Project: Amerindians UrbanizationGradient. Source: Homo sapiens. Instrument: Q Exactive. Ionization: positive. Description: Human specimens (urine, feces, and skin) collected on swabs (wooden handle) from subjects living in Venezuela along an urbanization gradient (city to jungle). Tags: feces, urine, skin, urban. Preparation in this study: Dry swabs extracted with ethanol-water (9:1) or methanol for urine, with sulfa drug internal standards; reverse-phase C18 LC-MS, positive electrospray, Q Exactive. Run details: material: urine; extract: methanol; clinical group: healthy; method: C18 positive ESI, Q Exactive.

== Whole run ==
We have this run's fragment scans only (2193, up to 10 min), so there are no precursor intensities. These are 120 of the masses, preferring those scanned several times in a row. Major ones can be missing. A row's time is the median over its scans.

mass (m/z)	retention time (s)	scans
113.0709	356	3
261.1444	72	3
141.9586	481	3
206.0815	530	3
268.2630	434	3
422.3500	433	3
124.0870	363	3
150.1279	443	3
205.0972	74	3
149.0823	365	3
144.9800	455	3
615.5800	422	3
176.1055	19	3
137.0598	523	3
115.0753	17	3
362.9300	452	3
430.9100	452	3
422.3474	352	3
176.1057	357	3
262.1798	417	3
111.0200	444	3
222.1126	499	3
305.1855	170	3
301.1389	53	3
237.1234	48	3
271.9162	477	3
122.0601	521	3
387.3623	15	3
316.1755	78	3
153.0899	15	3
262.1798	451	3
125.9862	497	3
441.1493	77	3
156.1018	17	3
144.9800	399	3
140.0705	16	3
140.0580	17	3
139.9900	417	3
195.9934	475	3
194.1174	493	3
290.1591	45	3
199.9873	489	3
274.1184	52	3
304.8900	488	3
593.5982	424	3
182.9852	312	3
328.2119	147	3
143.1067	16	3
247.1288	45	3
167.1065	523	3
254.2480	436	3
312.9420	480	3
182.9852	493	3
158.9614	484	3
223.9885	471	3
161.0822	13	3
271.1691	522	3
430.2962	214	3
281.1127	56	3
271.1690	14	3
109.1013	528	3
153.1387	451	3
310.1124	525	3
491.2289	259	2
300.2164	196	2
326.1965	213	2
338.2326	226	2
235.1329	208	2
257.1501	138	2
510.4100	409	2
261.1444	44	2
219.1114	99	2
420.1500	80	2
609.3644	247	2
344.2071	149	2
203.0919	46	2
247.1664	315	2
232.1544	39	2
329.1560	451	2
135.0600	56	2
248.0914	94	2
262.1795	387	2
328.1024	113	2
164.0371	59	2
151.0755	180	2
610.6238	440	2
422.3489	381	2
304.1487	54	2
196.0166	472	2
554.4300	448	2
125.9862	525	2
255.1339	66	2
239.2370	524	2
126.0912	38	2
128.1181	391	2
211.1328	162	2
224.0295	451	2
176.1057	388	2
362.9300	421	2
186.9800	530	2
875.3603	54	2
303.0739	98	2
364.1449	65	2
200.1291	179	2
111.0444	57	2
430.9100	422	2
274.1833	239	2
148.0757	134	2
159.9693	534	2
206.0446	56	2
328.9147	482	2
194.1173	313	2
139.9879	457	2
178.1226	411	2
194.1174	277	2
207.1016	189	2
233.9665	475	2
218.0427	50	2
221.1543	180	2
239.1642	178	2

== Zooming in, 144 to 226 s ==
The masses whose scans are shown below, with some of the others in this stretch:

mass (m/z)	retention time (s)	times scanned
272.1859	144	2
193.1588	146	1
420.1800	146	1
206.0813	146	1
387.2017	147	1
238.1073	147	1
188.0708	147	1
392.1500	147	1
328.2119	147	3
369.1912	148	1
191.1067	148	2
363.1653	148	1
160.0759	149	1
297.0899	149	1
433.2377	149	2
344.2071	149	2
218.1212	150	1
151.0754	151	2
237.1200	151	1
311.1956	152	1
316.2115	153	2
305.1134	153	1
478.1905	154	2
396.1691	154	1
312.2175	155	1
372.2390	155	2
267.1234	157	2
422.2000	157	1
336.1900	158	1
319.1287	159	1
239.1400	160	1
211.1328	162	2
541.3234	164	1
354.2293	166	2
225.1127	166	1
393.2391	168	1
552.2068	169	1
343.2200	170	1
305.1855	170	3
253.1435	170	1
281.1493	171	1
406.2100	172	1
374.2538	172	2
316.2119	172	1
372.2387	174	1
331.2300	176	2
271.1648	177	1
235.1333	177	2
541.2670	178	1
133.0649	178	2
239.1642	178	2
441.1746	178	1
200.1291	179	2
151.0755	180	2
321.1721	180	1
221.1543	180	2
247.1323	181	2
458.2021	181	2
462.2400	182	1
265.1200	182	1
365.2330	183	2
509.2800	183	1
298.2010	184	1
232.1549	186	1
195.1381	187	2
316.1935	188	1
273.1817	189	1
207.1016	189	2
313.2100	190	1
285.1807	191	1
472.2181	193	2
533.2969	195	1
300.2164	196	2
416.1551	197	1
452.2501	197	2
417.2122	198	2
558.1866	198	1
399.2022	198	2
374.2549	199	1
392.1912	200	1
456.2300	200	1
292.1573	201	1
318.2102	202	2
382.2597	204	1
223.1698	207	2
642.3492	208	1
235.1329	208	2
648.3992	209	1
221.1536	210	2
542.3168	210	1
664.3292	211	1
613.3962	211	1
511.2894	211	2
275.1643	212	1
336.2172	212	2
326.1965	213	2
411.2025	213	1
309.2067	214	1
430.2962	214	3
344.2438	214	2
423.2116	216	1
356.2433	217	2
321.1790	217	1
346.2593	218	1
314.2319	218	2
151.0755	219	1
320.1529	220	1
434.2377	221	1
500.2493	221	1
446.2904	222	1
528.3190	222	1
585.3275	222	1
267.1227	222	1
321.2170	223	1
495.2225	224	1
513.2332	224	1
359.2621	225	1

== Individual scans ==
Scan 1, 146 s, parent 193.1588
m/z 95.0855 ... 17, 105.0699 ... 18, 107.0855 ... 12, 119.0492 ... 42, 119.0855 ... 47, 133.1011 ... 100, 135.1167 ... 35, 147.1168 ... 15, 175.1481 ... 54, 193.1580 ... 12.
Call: Ion C13H21O+, likely [M+H]+ of C13H20O; structure open.
Peak formulas, by exact mass:
- m/z 95.0855 C7H11+ (loss of C6H10O)
- m/z 105.0699 C8H9+ (loss of C5H12O)
- m/z 107.0855 C8H11+ (loss of C5H10O)
- m/z 119.0855 C9H11+ (loss of C4H10O)
- m/z 133.1011 C10H13+ (loss of C3H8O)
- m/z 135.1167 C10H15+ (loss of C3H6O)
- m/z 147.1168 C11H15+ (loss of C2H6O)
- m/z 175.1481 C13H19+ (loss of H2O)
- m/z 193.1580 C13H21O+ precursor
Chance of each structure for C13H20O [M+H]+:
- 0.10 CC(=O)CCC1=C(C)C=CCC1(C)C
- 0.03 3-Carene, 10-(acetylmethyl)-, CC(=O)CCC1=CCC2C(C1)C2(C)C
- 0.87 not listed

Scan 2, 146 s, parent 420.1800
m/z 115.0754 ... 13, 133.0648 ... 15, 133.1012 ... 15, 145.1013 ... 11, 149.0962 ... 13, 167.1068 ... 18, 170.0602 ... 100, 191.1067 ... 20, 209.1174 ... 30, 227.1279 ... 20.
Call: Ion formula probably C25H26NO5+.
Peak formulas, by exact mass:
- m/z 115.0754 C6H11O2+
- m/z 133.0648 C9H9O+
- m/z 133.1012 C10H13+
- m/z 145.1013 C11H13+
- m/z 149.0962 C10H13O+
- m/z 167.1068 C10H15O2+
- m/z 170.0602 C11H8NO+
- m/z 191.1067 C12H15O2+
- m/z 209.1174 C12H17O3+
- m/z 227.1279 C12H19O4+

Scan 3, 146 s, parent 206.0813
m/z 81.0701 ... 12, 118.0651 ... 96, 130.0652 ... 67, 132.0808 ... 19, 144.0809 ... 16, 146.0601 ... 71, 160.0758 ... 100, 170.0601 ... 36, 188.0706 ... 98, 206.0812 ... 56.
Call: Neutral formula C11H11NO3 ([M+H]+); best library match Indolelactic acid, SMILES O=C(O)C(O)Cc1c[nH]c2ccccc12. Compound class: Organoheterocyclic compounds / Indoles and derivatives.
Peak formulas, by exact mass:
- m/z 118.0651 C8H8N+ (*c1c[nH]c2ccccc12)
- m/z 130.0652 C9H8N+ indolylmethyl (quinolinium)
- m/z 132.0808 C9H10N+ (*Cc1c[nH]c2ccccc12)
- m/z 144.0809 C10H10N+ (loss of CH2O3)
- m/z 146.0601 C9H8NO+ (loss of C2H4O2)
- m/z 160.0758 C10H10NO+ (loss of CH2O2)
- m/z 170.0601 C11H8NO+ (loss of 2 H2O)
- m/z 188.0706 C11H10NO2+ (loss of H2O)
- m/z 206.0812 C11H12NO3+ precursor

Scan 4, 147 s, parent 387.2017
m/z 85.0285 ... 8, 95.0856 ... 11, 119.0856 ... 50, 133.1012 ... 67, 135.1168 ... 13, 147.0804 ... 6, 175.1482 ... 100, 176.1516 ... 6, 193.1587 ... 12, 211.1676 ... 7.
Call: Ion C19H31O8+, likely [M+H]+ of C19H30O8; structure open.
Peak formulas, by exact mass:
- m/z 85.0285 C4H5O2+
- m/z 95.0856 C7H11+
- m/z 119.0856 C9H11+
- m/z 133.1012 C10H13+
- m/z 135.1168 C10H15+
- m/z 147.0804 C10H11O+
- m/z 175.1482 C13H19+
- m/z 193.1587 C13H21O+

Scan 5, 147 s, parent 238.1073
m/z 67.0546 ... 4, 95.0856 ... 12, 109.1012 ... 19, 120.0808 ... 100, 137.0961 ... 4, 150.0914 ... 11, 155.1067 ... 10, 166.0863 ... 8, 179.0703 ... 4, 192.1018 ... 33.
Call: Ion C12H16NO4+, likely [M+H]+ of C12H15NO4; structure open. Class: Carboxylic acids and derivatives.
Peak formulas, by exact mass:
- m/z 95.0856 C7H11+
- m/z 109.1012 C8H13+
- m/z 120.0808 C8H10N+
- m/z 137.0961 C9H13O+
- m/z 150.0914 C9H12NO+ (loss of C3H4O3)
- m/z 155.1067 C9H15O2+ (loss of C3HNO2)
- m/z 166.0863 C9H12NO2+ (loss of C3H4O2)
- m/z 192.1018 C11H14NO2+ (loss of CH2O2)
Chance of each structure for C12H15NO4 [M+H]+:
- 0.21 N-lactoyl-phenylalanine, CC(O)C(=O)NC(Cc1ccccc1)C(=O)O
- 0.79 not listed

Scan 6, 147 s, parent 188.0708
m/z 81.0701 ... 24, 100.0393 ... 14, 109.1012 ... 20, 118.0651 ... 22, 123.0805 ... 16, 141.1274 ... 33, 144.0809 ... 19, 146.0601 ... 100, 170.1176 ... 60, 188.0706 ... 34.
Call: Elutes with scan 3, and the two masses fit one molecule, C11H11NO3, as [M+H]+ there and [M+H-H2O]+ here. So this ion is probably C11H10NO2+.

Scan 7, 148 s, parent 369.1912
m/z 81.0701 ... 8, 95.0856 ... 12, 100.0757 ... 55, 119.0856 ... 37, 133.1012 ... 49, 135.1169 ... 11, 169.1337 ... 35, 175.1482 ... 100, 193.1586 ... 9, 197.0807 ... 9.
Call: Ion formula probably C19H29O7+.
Peak formulas, by exact mass:
- m/z 81.0701 C6H9+
- m/z 95.0856 C7H11+
- m/z 119.0856 C9H11+
- m/z 133.1012 C10H13+
- m/z 135.1169 C10H15+
- m/z 175.1482 C13H19+
- m/z 193.1586 C13H21O+
- m/z 197.0807 C10H13O4+

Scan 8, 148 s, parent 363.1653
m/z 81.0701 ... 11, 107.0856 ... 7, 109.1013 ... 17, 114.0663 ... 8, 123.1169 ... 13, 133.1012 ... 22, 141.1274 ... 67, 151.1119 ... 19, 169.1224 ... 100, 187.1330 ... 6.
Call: Ion C16H27O9+, likely [M+H]+ of C16H26O9; structure open.
Peak formulas, by exact mass:
- m/z 81.0701 C6H9+
- m/z 107.0856 C8H11+
- m/z 109.1013 C8H13+
- m/z 123.1169 C9H15+
- m/z 133.1012 C10H13+
- m/z 141.1274 C9H17O+
- m/z 151.1119 C10H15O+
- m/z 169.1224 C10H17O2+
- m/z 187.1330 C10H19O3+

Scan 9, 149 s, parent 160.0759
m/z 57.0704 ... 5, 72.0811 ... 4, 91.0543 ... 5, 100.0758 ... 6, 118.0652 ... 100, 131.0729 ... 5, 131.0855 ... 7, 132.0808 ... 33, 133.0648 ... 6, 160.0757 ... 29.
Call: Formula C10H9NO, ion [M+H]+. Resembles Indole-3-acetaldehyde (O=CCc1c[nH]c2ccccc12) but not peak for peak; possibly an isomer. Belongs to Organoheterocyclic compounds > Indoles and derivatives.
Peak formulas, by exact mass:
- m/z 91.0543 C7H7+ (loss of C3H3NO)
- m/z 118.0652 C8H8N+ (loss of C2H2O)
- m/z 132.0808 C9H10N+ (loss of CO)
- m/z 160.0757 C10H10NO+ precursor

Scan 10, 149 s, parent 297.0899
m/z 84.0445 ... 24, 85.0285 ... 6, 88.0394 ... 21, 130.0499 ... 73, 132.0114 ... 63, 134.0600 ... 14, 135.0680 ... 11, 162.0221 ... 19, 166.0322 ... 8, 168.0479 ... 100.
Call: Ranked ion formulas (unconfirmed): C13H17N2O4S+, score 0.69. If right, neutral C13H16N2O4S, [M+H]+. Under C13H17N2O4S+: peaks explained: 168.0479 C8H10NOS+, 166.0322 C8H8NOS+, 162.0221 C5H8NO3S+, 134.0600 C8H8NO+, 132.0114 C4H6NO2S+, 130.0499 C5H8NO3+, 88.0394 C3H6NO2+, 85.0285 C4H5O2+, 84.0445 C4H6NO+. Losses from the precursor: C5H7NO3 to 168.0479.

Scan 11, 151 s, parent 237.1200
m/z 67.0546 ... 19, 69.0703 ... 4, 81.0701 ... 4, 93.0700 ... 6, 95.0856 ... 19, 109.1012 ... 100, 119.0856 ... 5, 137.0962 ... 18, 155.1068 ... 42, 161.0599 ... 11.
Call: Small ions: 109.1012 C8H13+, 95.0856 C7H11+, 93.0700 C7H9+, 67.0546 C5H7+.

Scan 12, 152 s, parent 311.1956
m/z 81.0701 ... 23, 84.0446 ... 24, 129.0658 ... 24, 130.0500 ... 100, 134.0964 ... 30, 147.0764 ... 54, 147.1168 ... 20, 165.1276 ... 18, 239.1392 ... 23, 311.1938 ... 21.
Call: Ion C16H27N2O4+, likely [M+H]+ of C16H26N2O4; structure open. Class: Carboxylic acids and derivatives.
Peak formulas, by exact mass:
- m/z 81.0701 C6H9+
- m/z 84.0446 C4H6NO+
- m/z 129.0658 C5H9N2O2+
- m/z 130.0500 C5H8NO3+
- m/z 134.0964 C9H12N+
- m/z 147.0764 C5H11N2O3+
- m/z 147.1168 C11H15+
- m/z 165.1276 C11H17O+
- m/z 239.1392 C12H19N2O3+ (loss of C4H8O)
- m/z 311.1938 C16H27N2O4+ precursor

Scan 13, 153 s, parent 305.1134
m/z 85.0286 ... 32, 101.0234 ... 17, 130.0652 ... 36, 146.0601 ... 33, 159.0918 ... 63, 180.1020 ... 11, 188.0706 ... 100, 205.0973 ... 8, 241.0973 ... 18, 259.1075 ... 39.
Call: Level 2: 2-(3-carboxypropanoylamino)-3-indol-3-ylpropanoic acid | C15H16N2O5 | [M+H]+ | O=C(O)CCC(O)=NC(Cc1c[nH]c2ccccc12)C(=O)O. Class: Organic acids and derivatives > Carboxylic acids and derivatives.
Peak formulas, by exact mass:
- m/z 101.0234 C4H5O3+
- m/z 130.0652 C9H8N+ indolylmethyl (quinolinium)
- m/z 146.0601 C9H8NO+
- m/z 159.0918 C10H11N2+ tryptophan immonium
- m/z 188.0706 C11H10NO2+ (*C(Cc1c[nH]c2ccccc12)C(=O)O)
- m/z 205.0973 C11H13N2O2+
- m/z 241.0973 C14H13N2O2+ (loss of CH2O2 + H2O)
- m/z 259.1075 C14H15N2O3+ (loss of CH2O2)

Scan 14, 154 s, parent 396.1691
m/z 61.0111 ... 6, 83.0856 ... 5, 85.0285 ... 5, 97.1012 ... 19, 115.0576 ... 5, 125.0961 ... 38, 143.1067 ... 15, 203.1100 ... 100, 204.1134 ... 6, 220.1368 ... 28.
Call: Ion formula probably C16H30NO8S+.
Peak formulas, by exact mass:
- m/z 61.0111 C2H5S+
- m/z 83.0856 C6H11+
- m/z 85.0285 C4H5O2+
- m/z 97.1012 C7H13+
- m/z 115.0576 C6H11S+
- m/z 125.0961 C8H13O+
- m/z 143.1067 C8H15O2+
- m/z 203.1100 C10H19O2S+
- m/z 220.1368 C10H22NO2S+

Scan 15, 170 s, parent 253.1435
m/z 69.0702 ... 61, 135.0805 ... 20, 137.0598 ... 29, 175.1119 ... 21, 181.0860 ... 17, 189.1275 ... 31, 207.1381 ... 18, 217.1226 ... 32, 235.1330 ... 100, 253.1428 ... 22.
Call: Level 3: related to the [M+H]+ ion of 9a-hydroxy-3,4a,5-trimethyl-5,6,7,8,8a,9-hexahydro-4H-benzo[f][1]benzofuran-2-one, CC1=C2CC3(C)C(C)CCCC3CC2(O)OC1=O, with +O -CH2 (+1.9793 Da). Likely C14H20O4, observed as [M+H]+. The formula is firmer than the structure.
Peak formulas, by exact mass:
- m/z 69.0702 C5H9+
- m/z 135.0805 C9H11O+
- m/z 137.0598 C8H9O2+
- m/z 189.1275 C13H17O+ (loss of CH2O2 + H2O)
- m/z 207.1381 C13H19O2+ (loss of CH2O2)
- m/z 217.1226 C14H17O2+ (loss of 2 H2O)
- m/z 235.1330 C14H19O3+ (loss of H2O)
- m/z 253.1428 C14H21O4+ precursor

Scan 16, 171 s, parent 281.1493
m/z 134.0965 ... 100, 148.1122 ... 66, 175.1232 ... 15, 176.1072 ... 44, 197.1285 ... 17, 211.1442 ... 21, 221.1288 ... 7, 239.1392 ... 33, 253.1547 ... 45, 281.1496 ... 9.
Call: Ion C14H21N2O4+, likely [M+H]+ of C14H20N2O4; structure open. Class: Carboxylic acids and derivatives.
Peak formulas, by exact mass:
- m/z 134.0965 C9H12N+
- m/z 148.1122 C10H14N+
- m/z 175.1232 C11H15N2+
- m/z 176.1072 C11H14NO+
- m/z 197.1285 C10H17N2O2+ (loss of C4H4O2)
- m/z 211.1442 C11H19N2O2+ (loss of C3H2O2)
- m/z 221.1288 C12H17N2O2+ (loss of C2H4O2)
- m/z 239.1392 C12H19N2O3+ (loss of C2H2O)
- m/z 253.1547 C13H21N2O3+ (loss of CO)
- m/z 281.1496 C14H21N2O4+ precursor
Chance of each structure for C14H20N2O4 [M+H]+:
- 0.14 CC(=O)NC(CCCCn1c(C)ccc1C=O)C(=O)O (in silico)
- 0.09 CC(=O)NC1C=CC(CCC(NC(C)=O)C(=O)O)C=C1
- 0.04 CC(=O)NC(CCCCn1cccc1C(C)=O)C(=O)O (in silico)
- 0.73 not listed

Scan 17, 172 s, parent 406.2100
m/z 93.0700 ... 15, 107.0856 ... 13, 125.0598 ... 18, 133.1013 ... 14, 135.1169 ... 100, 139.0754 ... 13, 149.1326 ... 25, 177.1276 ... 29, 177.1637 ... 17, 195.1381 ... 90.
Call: Small ions: 149.1326 C11H17+, 135.1169 C10H15+, 133.1013 C10H13+, 107.0856 C8H11+, 93.0700 C7H9+.

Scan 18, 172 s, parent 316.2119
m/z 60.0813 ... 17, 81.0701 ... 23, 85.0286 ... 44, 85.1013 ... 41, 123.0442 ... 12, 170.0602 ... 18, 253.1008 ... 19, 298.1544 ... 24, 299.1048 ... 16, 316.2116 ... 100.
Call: CAR 9:1;O, C16H29NO5, [M+H]+; acylcarnitine by its class-specific fragments.
Peak formulas, by exact mass:
- m/z 60.0813 C3H10N+
- m/z 81.0701 C6H9+
- m/z 85.0286 C4H5O2+
- m/z 85.1013 C6H13+
- m/z 123.0442 C7H7O2+
- m/z 316.2116 C16H30NO5+ precursor

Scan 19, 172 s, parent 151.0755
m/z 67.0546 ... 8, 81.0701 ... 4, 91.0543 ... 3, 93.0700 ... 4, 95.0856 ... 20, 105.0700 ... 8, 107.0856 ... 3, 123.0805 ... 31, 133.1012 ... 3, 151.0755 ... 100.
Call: Ion formula C9H11O2+; adduct and structure open. May be an in-source fragment.
Peak formulas, by exact mass:
- m/z 67.0546 C5H7+ (loss of C4H4O2)
- m/z 81.0701 C6H9+ (loss of C3H2O2)
- m/z 91.0543 C7H7+ (loss of C2H4O2)
- m/z 93.0700 C7H9+ (loss of C2H2O2)
- m/z 95.0856 C7H11+ (loss of C2O2)
- m/z 105.0700 C8H9+ (loss of CH2O2)
- m/z 107.0856 C8H11+ (loss of CO2)
- m/z 123.0805 C8H11O+ (loss of CO)
- m/z 151.0755 C9H11O2+ precursor

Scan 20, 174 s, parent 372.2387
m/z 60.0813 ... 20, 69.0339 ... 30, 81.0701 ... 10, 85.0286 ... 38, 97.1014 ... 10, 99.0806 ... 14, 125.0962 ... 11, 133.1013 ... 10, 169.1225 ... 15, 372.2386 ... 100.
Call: Fragments are those of a acylcarnitine. Mass fits CAR 12:2;O2, C19H33NO6, as [M+H]+.
Peak formulas, by exact mass:
- m/z 60.0813 C3H10N+
- m/z 69.0339 C4H5O+
- m/z 81.0701 C6H9+
- m/z 85.0286 C4H5O2+
- m/z 97.1014 C7H13+
- m/z 99.0806 C6H11O+
- m/z 125.0962 C8H13O+
- m/z 133.1013 C10H13+
- m/z 169.1225 C10H17O2+
- m/z 372.2386 C19H34NO6+ precursor

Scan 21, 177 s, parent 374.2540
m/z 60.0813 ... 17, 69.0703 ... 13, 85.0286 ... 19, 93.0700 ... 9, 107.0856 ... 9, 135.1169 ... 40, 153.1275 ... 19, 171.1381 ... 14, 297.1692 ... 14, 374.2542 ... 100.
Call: CAR 12:1;O2, C19H35NO6, [M+H]+; acylcarnitine by its class-specific fragments.
Peak formulas, by exact mass:
- m/z 60.0813 C3H10N+
- m/z 69.0703 C5H9+
- m/z 85.0286 C4H5O2+
- m/z 93.0700 C7H9+
- m/z 107.0856 C8H11+
- m/z 135.1169 C10H15+
- m/z 153.1275 C10H17O+
- m/z 171.1381 C10H19O2+
- m/z 297.1692 C16H25O5+
- m/z 374.2542 C19H36NO6+ precursor

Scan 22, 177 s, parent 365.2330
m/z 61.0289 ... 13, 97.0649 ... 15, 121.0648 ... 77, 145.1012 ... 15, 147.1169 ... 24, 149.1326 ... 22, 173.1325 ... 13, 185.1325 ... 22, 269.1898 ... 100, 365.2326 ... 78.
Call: Level 3: related to the [M+H]+ ion of Hydrocortisone, CC12CCC(=O)C=C1CCC1C2C(O)CC2(C)C1CCC2(O)C(=O)CO, with +H2 (+2.0157 Da). That gives C21H32O5 ([M+H]+). The formula is firmer than the structure.
Peak formulas, by exact mass:
- m/z 97.0649 C6H9O+
- m/z 121.0648 C8H9O+
- m/z 145.1012 C11H13+
- m/z 147.1169 C11H15+
- m/z 149.1326 C11H17+
- m/z 173.1325 C13H17+
- m/z 185.1325 C14H17+
- m/z 269.1898 C19H25O+
- m/z 365.2326 C21H33O5+ precursor

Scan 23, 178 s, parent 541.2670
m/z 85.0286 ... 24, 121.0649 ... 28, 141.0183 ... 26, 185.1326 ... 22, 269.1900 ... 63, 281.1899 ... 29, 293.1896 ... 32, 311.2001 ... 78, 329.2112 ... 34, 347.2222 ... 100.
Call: Ion C27H41O11+, likely [M+H]+ of C27H40O11; structure open. Class: Steroids and steroid derivatives.
Peak formulas, by exact mass:
- m/z 85.0286 C4H5O2+
- m/z 121.0649 C8H9O+
- m/z 141.0183 C6H5O4+
- m/z 185.1326 C14H17+
- m/z 269.1900 C19H25O+
- m/z 281.1899 C20H25O+
- m/z 293.1896 C21H25O+
- m/z 311.2001 C21H27O2+
- m/z 329.2112 C21H29O3+
- m/z 347.2222 C21H31O4+

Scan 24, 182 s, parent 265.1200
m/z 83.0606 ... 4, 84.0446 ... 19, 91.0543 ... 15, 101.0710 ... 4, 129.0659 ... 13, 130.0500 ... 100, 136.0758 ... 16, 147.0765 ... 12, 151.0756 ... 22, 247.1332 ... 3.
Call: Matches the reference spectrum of Phenylacetylglutamine. Formula C13H16N2O4, ion [M+H]+, structure NC(=O)CCC(NC(=O)Cc1ccccc1)C(=O)O. (Carboxylic acids and derivatives).
Peak formulas, by exact mass:
- m/z 83.0606 C4H7N2+
- m/z 84.0446 C4H6NO+
- m/z 91.0543 C7H7+ benzyl/tropylium
- m/z 101.0710 C4H9N2O+
- m/z 129.0659 C5H9N2O2+
- m/z 130.0500 C5H8NO3+ (*C(CCC(N)=O)C(=O)O)
- m/z 136.0758 C8H10NO+ (*NC(=O)Cc1ccccc1)
- m/z 147.0765 C5H11N2O3+ (*NC(CCC(N)=O)C(=O)O)

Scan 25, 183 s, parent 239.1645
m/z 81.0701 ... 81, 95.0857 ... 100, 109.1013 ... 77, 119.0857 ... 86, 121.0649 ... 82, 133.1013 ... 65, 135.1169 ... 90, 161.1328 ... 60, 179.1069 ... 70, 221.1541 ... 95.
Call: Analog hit: FA 18:2;O3 | [M+H-2H2O]+ | delta -54.0470 | -C4H6. That gives C14H23O3+. The scaffold is a hypothesis.
Peak formulas, by exact mass:
- m/z 81.0701 C6H9+
- m/z 95.0857 C7H11+
- m/z 109.1013 C8H13+
- m/z 119.0857 C9H11+
- m/z 121.0649 C8H9O+
- m/z 133.1013 C10H13+
- m/z 135.1169 C10H15+
- m/z 161.1328 C12H17+ (loss of C2H6O3)
- m/z 221.1541 C14H21O2+ (loss of H2O)

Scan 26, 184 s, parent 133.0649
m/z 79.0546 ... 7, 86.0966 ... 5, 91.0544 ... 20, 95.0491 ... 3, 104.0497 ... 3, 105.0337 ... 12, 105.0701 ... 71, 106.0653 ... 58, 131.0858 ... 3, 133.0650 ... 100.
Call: Ion formula C9H9O+; adduct and structure open.
Peak formulas, by exact mass:
- m/z 79.0546 C6H7+ (loss of C3H2O)
- m/z 91.0544 C7H7+ (loss of C2H2O)
- m/z 95.0491 C6H7O+ (loss of C3H2)
- m/z 105.0337 C7H5O+ (loss of C2H4)
- m/z 105.0701 C8H9+ (loss of CO)
- m/z 133.0650 C9H9O+ precursor

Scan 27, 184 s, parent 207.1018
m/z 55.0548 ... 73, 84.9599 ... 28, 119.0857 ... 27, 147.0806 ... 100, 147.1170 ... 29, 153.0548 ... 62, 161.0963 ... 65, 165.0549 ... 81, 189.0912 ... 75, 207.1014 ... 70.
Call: Ion formula C12H15O3+; adduct and structure open.
Peak formulas, by exact mass:
- m/z 55.0548 C4H7+
- m/z 119.0857 C9H11+ (loss of C3H4O3)
- m/z 147.0806 C10H11O+ (loss of C2H4O2)
- m/z 153.0548 C8H9O3+ (loss of C4H6)
- m/z 161.0963 C11H13O+ (loss of CH2O2)
- m/z 165.0549 C9H9O3+ (loss of C3H6)
- m/z 189.0912 C12H13O2+ (loss of H2O)
- m/z 207.1014 C12H15O3+ precursor

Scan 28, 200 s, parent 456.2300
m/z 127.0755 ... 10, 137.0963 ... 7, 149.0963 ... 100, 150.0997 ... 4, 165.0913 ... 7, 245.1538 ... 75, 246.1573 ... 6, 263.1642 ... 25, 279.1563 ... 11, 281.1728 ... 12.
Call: Small ions: 149.0963 C10H13O+, 137.0963 C9H13O+.

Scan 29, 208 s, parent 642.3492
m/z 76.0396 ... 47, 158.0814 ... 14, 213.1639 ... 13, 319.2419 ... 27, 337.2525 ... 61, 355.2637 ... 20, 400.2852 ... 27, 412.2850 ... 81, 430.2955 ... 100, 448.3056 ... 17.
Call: Tentatively CC(CCC(=O)NCC(=O)O)C1CCC2C3C(O)CC4CC(OC5OC(C(=O)O)C(O)C(O)C5O)CCC4(C)C3CC(O)C12C or a related isomer (C32H51NO12, [M+H]+). Class: Steroids and steroid derivatives.
Peak formulas, by exact mass:
- m/z 76.0396 C2H6NO2+
- m/z 158.0814 C7H12NO3+
- m/z 213.1639 C16H21+
- m/z 319.2419 C24H31+
- m/z 337.2525 C24H33O+
- m/z 355.2637 C24H35O2+
- m/z 400.2852 C25H38NO3+
- m/z 412.2850 C26H38NO3+
- m/z 430.2955 C26H40NO4+
- m/z 448.3056 C26H42NO5+
Chance of each structure for C32H51NO12 [M+H]+:
- 0.09 CC(CCC(=O)NCC(=O)O)C1CCC2C3C(O)CC4CC(OC5OC(C(=O)O)C(O)C(O)C5O)CCC4(C)C3CC(O)C12C
- 0.04 CC(CCC(=O)NCC(=O)O)C1CCC2C3CCC4CC(OC5OC(C(=O)O)C(O)C(O)C5O)CC(O)C4(C)C3CC(O)C12C
- 0.03 CC(CCC(=O)NCC(=O)O)C1CCC2C3C(O)CC4CC(O)CCC4(C)C3CC(OC3OC(C(=O)O)C(O)C(O)C3O)C12C (in silico)
- 0.84 not listed

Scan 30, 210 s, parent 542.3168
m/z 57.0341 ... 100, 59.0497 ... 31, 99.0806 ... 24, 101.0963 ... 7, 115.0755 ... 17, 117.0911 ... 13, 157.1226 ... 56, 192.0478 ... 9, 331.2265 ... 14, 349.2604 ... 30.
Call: Ion formula probably C24H48NO12+. Another ion of the same compound would help confirm this.
Peak formulas, by exact mass:
- m/z 57.0341 C3H5O+
- m/z 59.0497 C3H7O+
- m/z 99.0806 C6H11O+
- m/z 101.0963 C6H13O+
- m/z 115.0755 C6H11O2+
- m/z 117.0911 C6H13O2+
- m/z 157.1226 C9H17O2+
- m/z 331.2265 C21H31O3+
- m/z 349.2604 C18H37O6+

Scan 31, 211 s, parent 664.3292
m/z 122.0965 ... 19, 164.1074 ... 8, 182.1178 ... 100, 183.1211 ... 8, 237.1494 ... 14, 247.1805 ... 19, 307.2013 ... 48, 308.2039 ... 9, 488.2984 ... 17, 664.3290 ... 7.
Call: Comes out with scan 29, and the two masses fit one molecule, C32H51NO12, as [M+H]+ there and [M+Na]+ here. Tentatively CC(CCC(=O)NCC(=O)O)C1CCC2C3C(O)CC4CC(OC5OC(C(=O)O)C(O)C(O)C5O)CCC4(C)C3CC(O)C12C or a related isomer (C32H51NO12, [M+Na]+). Class: Steroids and steroid derivatives. Another ion of the same compound would help confirm this.
Peak formulas, by exact mass:
- m/z 122.0965 C8H12N+
- m/z 164.1074 C10H14NO+
- m/z 182.1178 C10H16NO2+
- m/z 237.1494 C14H21O3+
- m/z 488.2984 C26H43NNaO6+
- m/z 664.3290 C32H51NNaO12+ precursor

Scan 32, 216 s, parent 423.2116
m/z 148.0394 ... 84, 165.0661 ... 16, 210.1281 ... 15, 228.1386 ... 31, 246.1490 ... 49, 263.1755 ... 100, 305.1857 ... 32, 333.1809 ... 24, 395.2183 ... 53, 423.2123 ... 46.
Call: Ranked ion formulas (unconfirmed): C21H31N2O7+, score 0.88. If right, neutral C21H30N2O7, [M+H]+. Under C21H31N2O7+: fragments: 395.2183 C20H31N2O6+, 333.1809 C18H25N2O4+, 305.1857 C17H25N2O3+, 263.1755 C15H23N2O2+, 246.1490 C15H20NO2+, 228.1386 C15H18NO+, 210.1281 C15H16N+, 165.0661 C8H9N2O2+, 148.0394 C8H6NO2+. Losses from the precursor: CO to 395.2183.

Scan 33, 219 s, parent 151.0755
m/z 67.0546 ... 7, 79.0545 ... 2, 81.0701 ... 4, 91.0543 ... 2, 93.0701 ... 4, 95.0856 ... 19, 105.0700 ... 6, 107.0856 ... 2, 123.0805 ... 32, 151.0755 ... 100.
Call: Ion formula C9H11O2+; adduct and structure open. May be an in-source fragment.
Peak formulas, by exact mass:
- m/z 67.0546 C5H7+ (loss of C4H4O2)
- m/z 79.0545 C6H7+ (loss of C3H4O2)
- m/z 81.0701 C6H9+ (loss of C3H2O2)
- m/z 91.0543 C7H7+ (loss of C2H4O2)
- m/z 93.0701 C7H9+ (loss of C2H2O2)
- m/z 95.0856 C7H11+ (loss of C2O2)
- m/z 105.0700 C8H9+ (loss of CH2O2)
- m/z 107.0856 C8H11+ (loss of CO2)
- m/z 123.0805 C8H11O+ (loss of CO)
- m/z 151.0755 C9H11O2+ precursor

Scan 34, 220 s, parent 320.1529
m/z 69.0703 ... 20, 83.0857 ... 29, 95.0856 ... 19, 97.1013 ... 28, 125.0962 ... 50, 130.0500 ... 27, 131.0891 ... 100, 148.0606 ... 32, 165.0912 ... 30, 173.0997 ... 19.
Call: Ion formula probably C14H26NO5S+.
Peak formulas, by exact mass:
- m/z 69.0703 C5H9+
- m/z 83.0857 C6H11+
- m/z 95.0856 C7H11+
- m/z 97.1013 C7H13+
- m/z 125.0962 C8H13O+
- m/z 130.0500 C5H8NO3+
- m/z 131.0891 C7H15S+
- m/z 148.0606 C5H10NO4+
- m/z 165.0912 C10H13O2+
- m/z 173.0997 C9H17OS+
Chance of each structure for C14H25NO5S [M+H]+:
- 0.07 CCCCCC(CC(=O)NC(CCC(=O)O)C(=O)O)SC (in silico)
- 0.03 CCCCCC1OC(O)CC1SCC(NC(C)=O)C(=O)O
- 0.90 not listed

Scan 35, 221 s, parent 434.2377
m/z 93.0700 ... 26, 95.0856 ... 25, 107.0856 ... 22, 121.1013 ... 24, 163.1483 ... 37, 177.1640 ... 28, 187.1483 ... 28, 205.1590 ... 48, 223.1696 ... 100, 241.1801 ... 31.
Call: Ion C20H36NO9+, likely [M+NH4]+ of C20H32O9; structure open.
Peak formulas, by exact mass:
- m/z 93.0700 C7H9+
- m/z 95.0856 C7H11+
- m/z 107.0856 C8H11+
- m/z 121.1013 C9H13+
- m/z 163.1483 C12H19+
- m/z 177.1640 C13H21+
- m/z 187.1483 C14H19+
- m/z 205.1590 C14H21O+
- m/z 223.1696 C14H23O2+
- m/z 241.1801 C14H25O3+

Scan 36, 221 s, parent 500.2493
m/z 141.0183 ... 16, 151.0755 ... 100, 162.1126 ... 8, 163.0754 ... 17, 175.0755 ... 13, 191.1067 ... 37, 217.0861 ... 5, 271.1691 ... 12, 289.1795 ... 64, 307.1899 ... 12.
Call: Ion C24H38NO10+, likely [M+NH4]+ of C24H34O10; structure open.
Peak formulas, by exact mass:
- m/z 141.0183 C6H5O4+
- m/z 151.0755 C9H11O2+
- m/z 162.1126 C7H16NO3+
- m/z 163.0754 C10H11O2+
- m/z 175.0755 C11H11O2+
- m/z 191.1067 C12H15O2+
- m/z 217.0861 C13H13O3+
- m/z 271.1691 C18H23O2+
- m/z 289.1795 C18H25O3+
- m/z 307.1899 C18H27O4+

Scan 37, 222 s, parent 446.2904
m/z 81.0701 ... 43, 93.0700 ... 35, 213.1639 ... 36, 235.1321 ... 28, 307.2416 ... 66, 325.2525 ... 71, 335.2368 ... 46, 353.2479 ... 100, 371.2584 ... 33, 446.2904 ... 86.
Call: Ion formula C26H40NO5+; adduct and structure open. Class: Steroids and steroid derivatives.
Peak formulas, by exact mass:
- m/z 81.0701 C6H9+
- m/z 93.0700 C7H9+
- m/z 213.1639 C16H21+
- m/z 235.1321 C14H19O3+
- m/z 307.2416 C23H31+
- m/z 325.2525 C23H33O+
- m/z 335.2368 C24H31O+
- m/z 353.2479 C24H33O2+ (loss of C2H7NO3)
- m/z 371.2584 C24H35O3+ (loss of C2H5NO2)
- m/z 446.2904 C26H40NO5+ precursor

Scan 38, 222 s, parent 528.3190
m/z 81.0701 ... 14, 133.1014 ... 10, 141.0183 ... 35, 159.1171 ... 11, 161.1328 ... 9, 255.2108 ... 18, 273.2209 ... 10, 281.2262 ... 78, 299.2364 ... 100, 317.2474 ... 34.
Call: Ion C27H46NO9+, likely [M+NH4]+ of C27H42O9; structure open. Class: Steroids and steroid derivatives.
Peak formulas, by exact mass:
- m/z 81.0701 C6H9+
- m/z 133.1014 C10H13+
- m/z 141.0183 C6H5O4+
- m/z 159.1171 C12H15+
- m/z 161.1328 C12H17+
- m/z 255.2108 C19H27+
- m/z 273.2209 C19H29O+
- m/z 281.2262 C21H29+
- m/z 299.2364 C21H31O+
- m/z 317.2474 C21H33O2+

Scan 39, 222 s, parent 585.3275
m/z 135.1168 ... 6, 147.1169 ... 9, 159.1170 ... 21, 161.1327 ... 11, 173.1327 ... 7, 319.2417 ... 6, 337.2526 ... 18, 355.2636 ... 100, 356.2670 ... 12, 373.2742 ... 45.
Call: Ion C30H49O11+, likely [M+H]+ of C30H48O11; structure open. Class: Steroids and steroid derivatives.
Peak formulas, by exact mass:
- m/z 135.1168 C10H15+
- m/z 147.1169 C11H15+
- m/z 159.1170 C12H15+
- m/z 161.1327 C12H17+
- m/z 173.1327 C13H17+
- m/z 319.2417 C24H31+
- m/z 355.2636 C24H35O2+
- m/z 373.2742 C24H37O3+
Chance of each structure for C30H48O11 [M+H]+:
- 0.08 hyocholate 6-O-(beta-glucuronate), CC(CCC(=O)O)C1CCC2C3C(O)C(OC4OC(C(=O)O)C(O)C(O)C4O)C4CC(O)CCC4(C)C3CCC12C
- 0.06 CC(CCC(=O)O)C1CCC2C3C(OC4OC(C(=O)O)C(O)C(O)C4O)C(O)C4CC(O)CCC4(C)C3CCC12C
- 0.86 not listed

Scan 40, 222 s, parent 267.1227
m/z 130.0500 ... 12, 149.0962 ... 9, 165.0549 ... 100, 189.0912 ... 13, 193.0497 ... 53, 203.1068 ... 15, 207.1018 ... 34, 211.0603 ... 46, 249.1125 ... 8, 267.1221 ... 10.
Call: Ion formula C14H19O5+; adduct and structure open.
Peak formulas, by exact mass:
- m/z 149.0962 C10H13O+
- m/z 165.0549 C9H9O3+
- m/z 189.0912 C12H13O2+ (loss of C2H6O3)
- m/z 193.0497 C10H9O4+ (loss of C4H10O)
- m/z 203.1068 C13H15O2+ (loss of CH2O2 + H2O)
- m/z 207.1018 C12H15O3+ (loss of C2H4O2)
- m/z 211.0603 C10H11O5+ (loss of C4H8)
- m/z 249.1125 C14H17O4+ (loss of H2O)
- m/z 267.1221 C14H19O5+ precursor

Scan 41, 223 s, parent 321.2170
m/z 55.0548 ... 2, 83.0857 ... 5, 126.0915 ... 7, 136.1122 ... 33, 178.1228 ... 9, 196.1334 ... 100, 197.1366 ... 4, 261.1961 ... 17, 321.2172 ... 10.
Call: Ion formula probably C18H29N2O3+.
Peak formulas, by exact mass:
- m/z 83.0857 C6H11+
- m/z 126.0915 C7H12NO+
- m/z 136.1122 C9H14N+
- m/z 178.1228 C11H16NO+
- m/z 196.1334 C11H18NO2+
- m/z 261.1961 C16H25N2O+ (loss of C2H4O2)
- m/z 321.2172 C18H29N2O3+ precursor

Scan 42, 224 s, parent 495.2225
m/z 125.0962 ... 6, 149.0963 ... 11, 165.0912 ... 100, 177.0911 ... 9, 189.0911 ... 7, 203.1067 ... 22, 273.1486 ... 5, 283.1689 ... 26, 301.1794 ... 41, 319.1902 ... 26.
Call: Ion formula C25H35O10+; adduct and structure open.
Peak formulas, by exact mass:
- m/z 125.0962 C8H13O+
- m/z 149.0963 C10H13O+
- m/z 165.0912 C10H13O2+
- m/z 177.0911 C11H13O2+
- m/z 189.0911 C12H13O2+
- m/z 203.1067 C13H15O2+
- m/z 273.1486 C17H21O3+
- m/z 283.1689 C19H23O2+
- m/z 301.1794 C19H25O3+
- m/z 319.1902 C19H27O4+

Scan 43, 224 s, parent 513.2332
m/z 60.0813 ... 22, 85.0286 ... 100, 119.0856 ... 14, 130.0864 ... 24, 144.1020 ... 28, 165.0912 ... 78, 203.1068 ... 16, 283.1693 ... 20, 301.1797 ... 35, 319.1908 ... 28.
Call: Ion C25H37O11+, likely [M+H]+ of C25H36O11; structure open.
Peak formulas, by exact mass:
- m/z 85.0286 C4H5O2+
- m/z 119.0856 C9H11+
- m/z 165.0912 C10H13O2+
- m/z 203.1068 C13H15O2+
- m/z 283.1693 C19H23O2+
- m/z 301.1797 C19H25O3+
- m/z 319.1908 C19H27O4+

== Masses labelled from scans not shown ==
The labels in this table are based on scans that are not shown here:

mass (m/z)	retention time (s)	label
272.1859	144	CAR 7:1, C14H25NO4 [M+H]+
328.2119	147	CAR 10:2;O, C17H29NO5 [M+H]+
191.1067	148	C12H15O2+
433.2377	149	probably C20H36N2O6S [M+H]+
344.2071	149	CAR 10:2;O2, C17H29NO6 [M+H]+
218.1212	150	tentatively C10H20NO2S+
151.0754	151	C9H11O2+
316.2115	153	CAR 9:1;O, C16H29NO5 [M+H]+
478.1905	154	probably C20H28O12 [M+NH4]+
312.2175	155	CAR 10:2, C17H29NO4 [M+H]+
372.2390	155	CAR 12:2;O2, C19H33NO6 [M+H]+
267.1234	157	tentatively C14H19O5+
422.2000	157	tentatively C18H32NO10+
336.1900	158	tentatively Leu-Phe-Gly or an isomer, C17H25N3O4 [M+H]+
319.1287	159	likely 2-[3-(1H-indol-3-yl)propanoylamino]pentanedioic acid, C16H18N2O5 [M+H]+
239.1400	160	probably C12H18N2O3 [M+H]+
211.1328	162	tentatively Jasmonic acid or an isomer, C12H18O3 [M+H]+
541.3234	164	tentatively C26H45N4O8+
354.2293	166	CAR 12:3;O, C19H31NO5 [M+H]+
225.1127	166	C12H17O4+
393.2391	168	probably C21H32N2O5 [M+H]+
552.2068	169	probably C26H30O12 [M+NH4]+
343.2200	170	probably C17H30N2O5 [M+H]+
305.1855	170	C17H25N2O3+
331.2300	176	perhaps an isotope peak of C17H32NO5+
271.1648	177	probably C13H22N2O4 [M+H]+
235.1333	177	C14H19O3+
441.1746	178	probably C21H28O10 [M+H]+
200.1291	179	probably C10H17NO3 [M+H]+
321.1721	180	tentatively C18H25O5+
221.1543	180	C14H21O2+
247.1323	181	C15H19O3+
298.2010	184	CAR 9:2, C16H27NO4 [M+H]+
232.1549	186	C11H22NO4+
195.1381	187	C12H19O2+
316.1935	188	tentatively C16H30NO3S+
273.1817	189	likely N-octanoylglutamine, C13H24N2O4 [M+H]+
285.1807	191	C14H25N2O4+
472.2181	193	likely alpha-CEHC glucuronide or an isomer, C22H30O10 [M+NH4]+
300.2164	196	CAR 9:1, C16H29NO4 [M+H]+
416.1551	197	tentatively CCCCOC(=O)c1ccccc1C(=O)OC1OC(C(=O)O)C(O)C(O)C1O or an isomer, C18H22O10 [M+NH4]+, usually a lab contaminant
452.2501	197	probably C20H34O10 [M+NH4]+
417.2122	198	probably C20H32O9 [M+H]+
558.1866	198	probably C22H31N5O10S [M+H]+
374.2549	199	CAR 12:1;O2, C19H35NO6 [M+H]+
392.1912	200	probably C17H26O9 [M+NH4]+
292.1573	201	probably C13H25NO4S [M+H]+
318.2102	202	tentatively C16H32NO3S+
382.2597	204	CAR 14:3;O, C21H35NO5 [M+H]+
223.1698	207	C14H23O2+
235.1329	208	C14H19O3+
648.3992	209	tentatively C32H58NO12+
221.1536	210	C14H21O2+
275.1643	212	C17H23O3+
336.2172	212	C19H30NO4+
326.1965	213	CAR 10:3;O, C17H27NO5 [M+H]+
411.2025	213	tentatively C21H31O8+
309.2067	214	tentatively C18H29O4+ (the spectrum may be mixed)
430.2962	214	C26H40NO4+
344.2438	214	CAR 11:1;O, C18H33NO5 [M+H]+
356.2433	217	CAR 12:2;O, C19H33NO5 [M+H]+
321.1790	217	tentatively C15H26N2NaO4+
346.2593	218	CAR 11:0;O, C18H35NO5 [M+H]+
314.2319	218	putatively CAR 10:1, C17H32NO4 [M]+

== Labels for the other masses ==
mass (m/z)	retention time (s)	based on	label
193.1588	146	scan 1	probably C13H20O [M+H]+
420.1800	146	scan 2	tentatively C25H26NO5+
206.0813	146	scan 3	putatively Indolelactic acid, C11H11NO3 [M+H]+
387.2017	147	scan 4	probably C19H30O8 [M+H]+
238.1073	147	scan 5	probably C12H15NO4 [M+H]+
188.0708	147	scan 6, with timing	probably [M+H-H2O]+ of the molecule that gives 206.0813 (putatively Indolelactic acid)
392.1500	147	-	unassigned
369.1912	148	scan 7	tentatively C19H29O7+
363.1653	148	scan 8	probably C16H26O9 [M+H]+
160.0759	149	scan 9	tentatively Indole-3-acetaldehyde or an isomer, C10H9NO [M+H]+
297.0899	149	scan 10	unassigned
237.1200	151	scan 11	unassigned
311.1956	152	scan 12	probably C16H26N2O4 [M+H]+
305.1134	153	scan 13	putatively 2-(3-carboxypropanoylamino)-3-indol-3-ylpropanoic acid, C15H16N2O5 [M+H]+
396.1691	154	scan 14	tentatively C16H30NO8S+
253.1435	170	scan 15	probably C14H20O4 [M+H]+
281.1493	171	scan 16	probably C14H20N2O4 [M+H]+
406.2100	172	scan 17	unassigned
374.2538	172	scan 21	CAR 12:1;O2, C19H35NO6 [M+H]+
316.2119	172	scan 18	CAR 9:1;O, C16H29NO5 [M+H]+
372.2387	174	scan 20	CAR 12:2;O2, C19H33NO6 [M+H]+
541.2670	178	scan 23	probably C27H40O11 [M+H]+
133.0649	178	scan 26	C9H9O+
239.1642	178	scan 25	C14H23O3+
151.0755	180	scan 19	C9H11O2+
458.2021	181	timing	probably [M+NH4]+ of the molecule that gives 441.1746 (C21H28O10)
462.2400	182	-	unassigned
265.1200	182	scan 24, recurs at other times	putatively Phenylacetylglutamine, C13H16N2O4 [M+H]+ (perhaps background, or a peak's tail)
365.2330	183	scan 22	probably C21H32O5 [M+H]+
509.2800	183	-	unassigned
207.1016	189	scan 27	C12H15O3+
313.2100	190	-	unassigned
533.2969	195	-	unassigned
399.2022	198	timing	probably [M+H-H2O]+ of the molecule that gives 417.2122 (C20H32O9)
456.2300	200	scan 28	unassigned
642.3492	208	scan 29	tentatively CC(CCC(=O)NCC(=O)O)C1CCC2C3C(O)CC4CC(OC5OC(C(=O)O)C(O)C(O)C5O)CCC4(C)C3CC(O)C12C or an isomer, C32H51NO12 [M+H]+
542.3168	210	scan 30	tentatively C24H48NO12+
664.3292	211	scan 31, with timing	probably [M+Na]+ of the molecule that gives 642.3492 (C32H51NO12)
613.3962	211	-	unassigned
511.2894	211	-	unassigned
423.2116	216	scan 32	unassigned
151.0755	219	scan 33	C9H11O2+
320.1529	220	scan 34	tentatively C14H26NO5S+
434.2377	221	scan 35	probably C20H32O9 [M+NH4]+
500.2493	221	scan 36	probably C24H34O10 [M+NH4]+
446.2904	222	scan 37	C26H40NO5+
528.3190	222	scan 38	probably C27H42O9 [M+NH4]+
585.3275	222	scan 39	probably C30H48O11 [M+H]+
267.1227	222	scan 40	C14H19O5+
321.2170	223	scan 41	tentatively C18H29N2O3+
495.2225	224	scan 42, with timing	probably [M+H-H2O]+ of the molecule that gives 513.2332 (C25H36O11)
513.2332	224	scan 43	probably C25H36O11 [M+H]+
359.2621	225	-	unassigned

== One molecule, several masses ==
- At 146 s, 2 masses probably come from one molecule, putatively Indolelactic acid (C11H11NO3): 206.0813 [M+H]+ and 188.0708 [M+H-H2O]+.
- At 178 s, 2 masses probably come from one molecule, C21H28O10: 441.1746 [M+H]+ and 458.2021 [M+NH4]+.
- At 198 s, 2 masses probably come from one molecule, C20H32O9: 417.2122 [M+H]+ and 399.2022 [M+H-H2O]+.
- At 208 s, 2 masses probably come from one molecule, tentatively CC(CCC(=O)NCC(=O)O)C1CCC2C3C(O)CC4CC(OC5OC(C(=O)O)C(O)C(O)C5O)CCC4(C)C3CC(O)C12C or an isomer (C32H51NO12): 642.3492 [M+H]+ and 664.3292 [M+Na]+.
- At 224 s, 2 masses probably come from one molecule, C25H36O11: 513.2332 [M+H]+ and 495.2225 [M+H-H2O]+.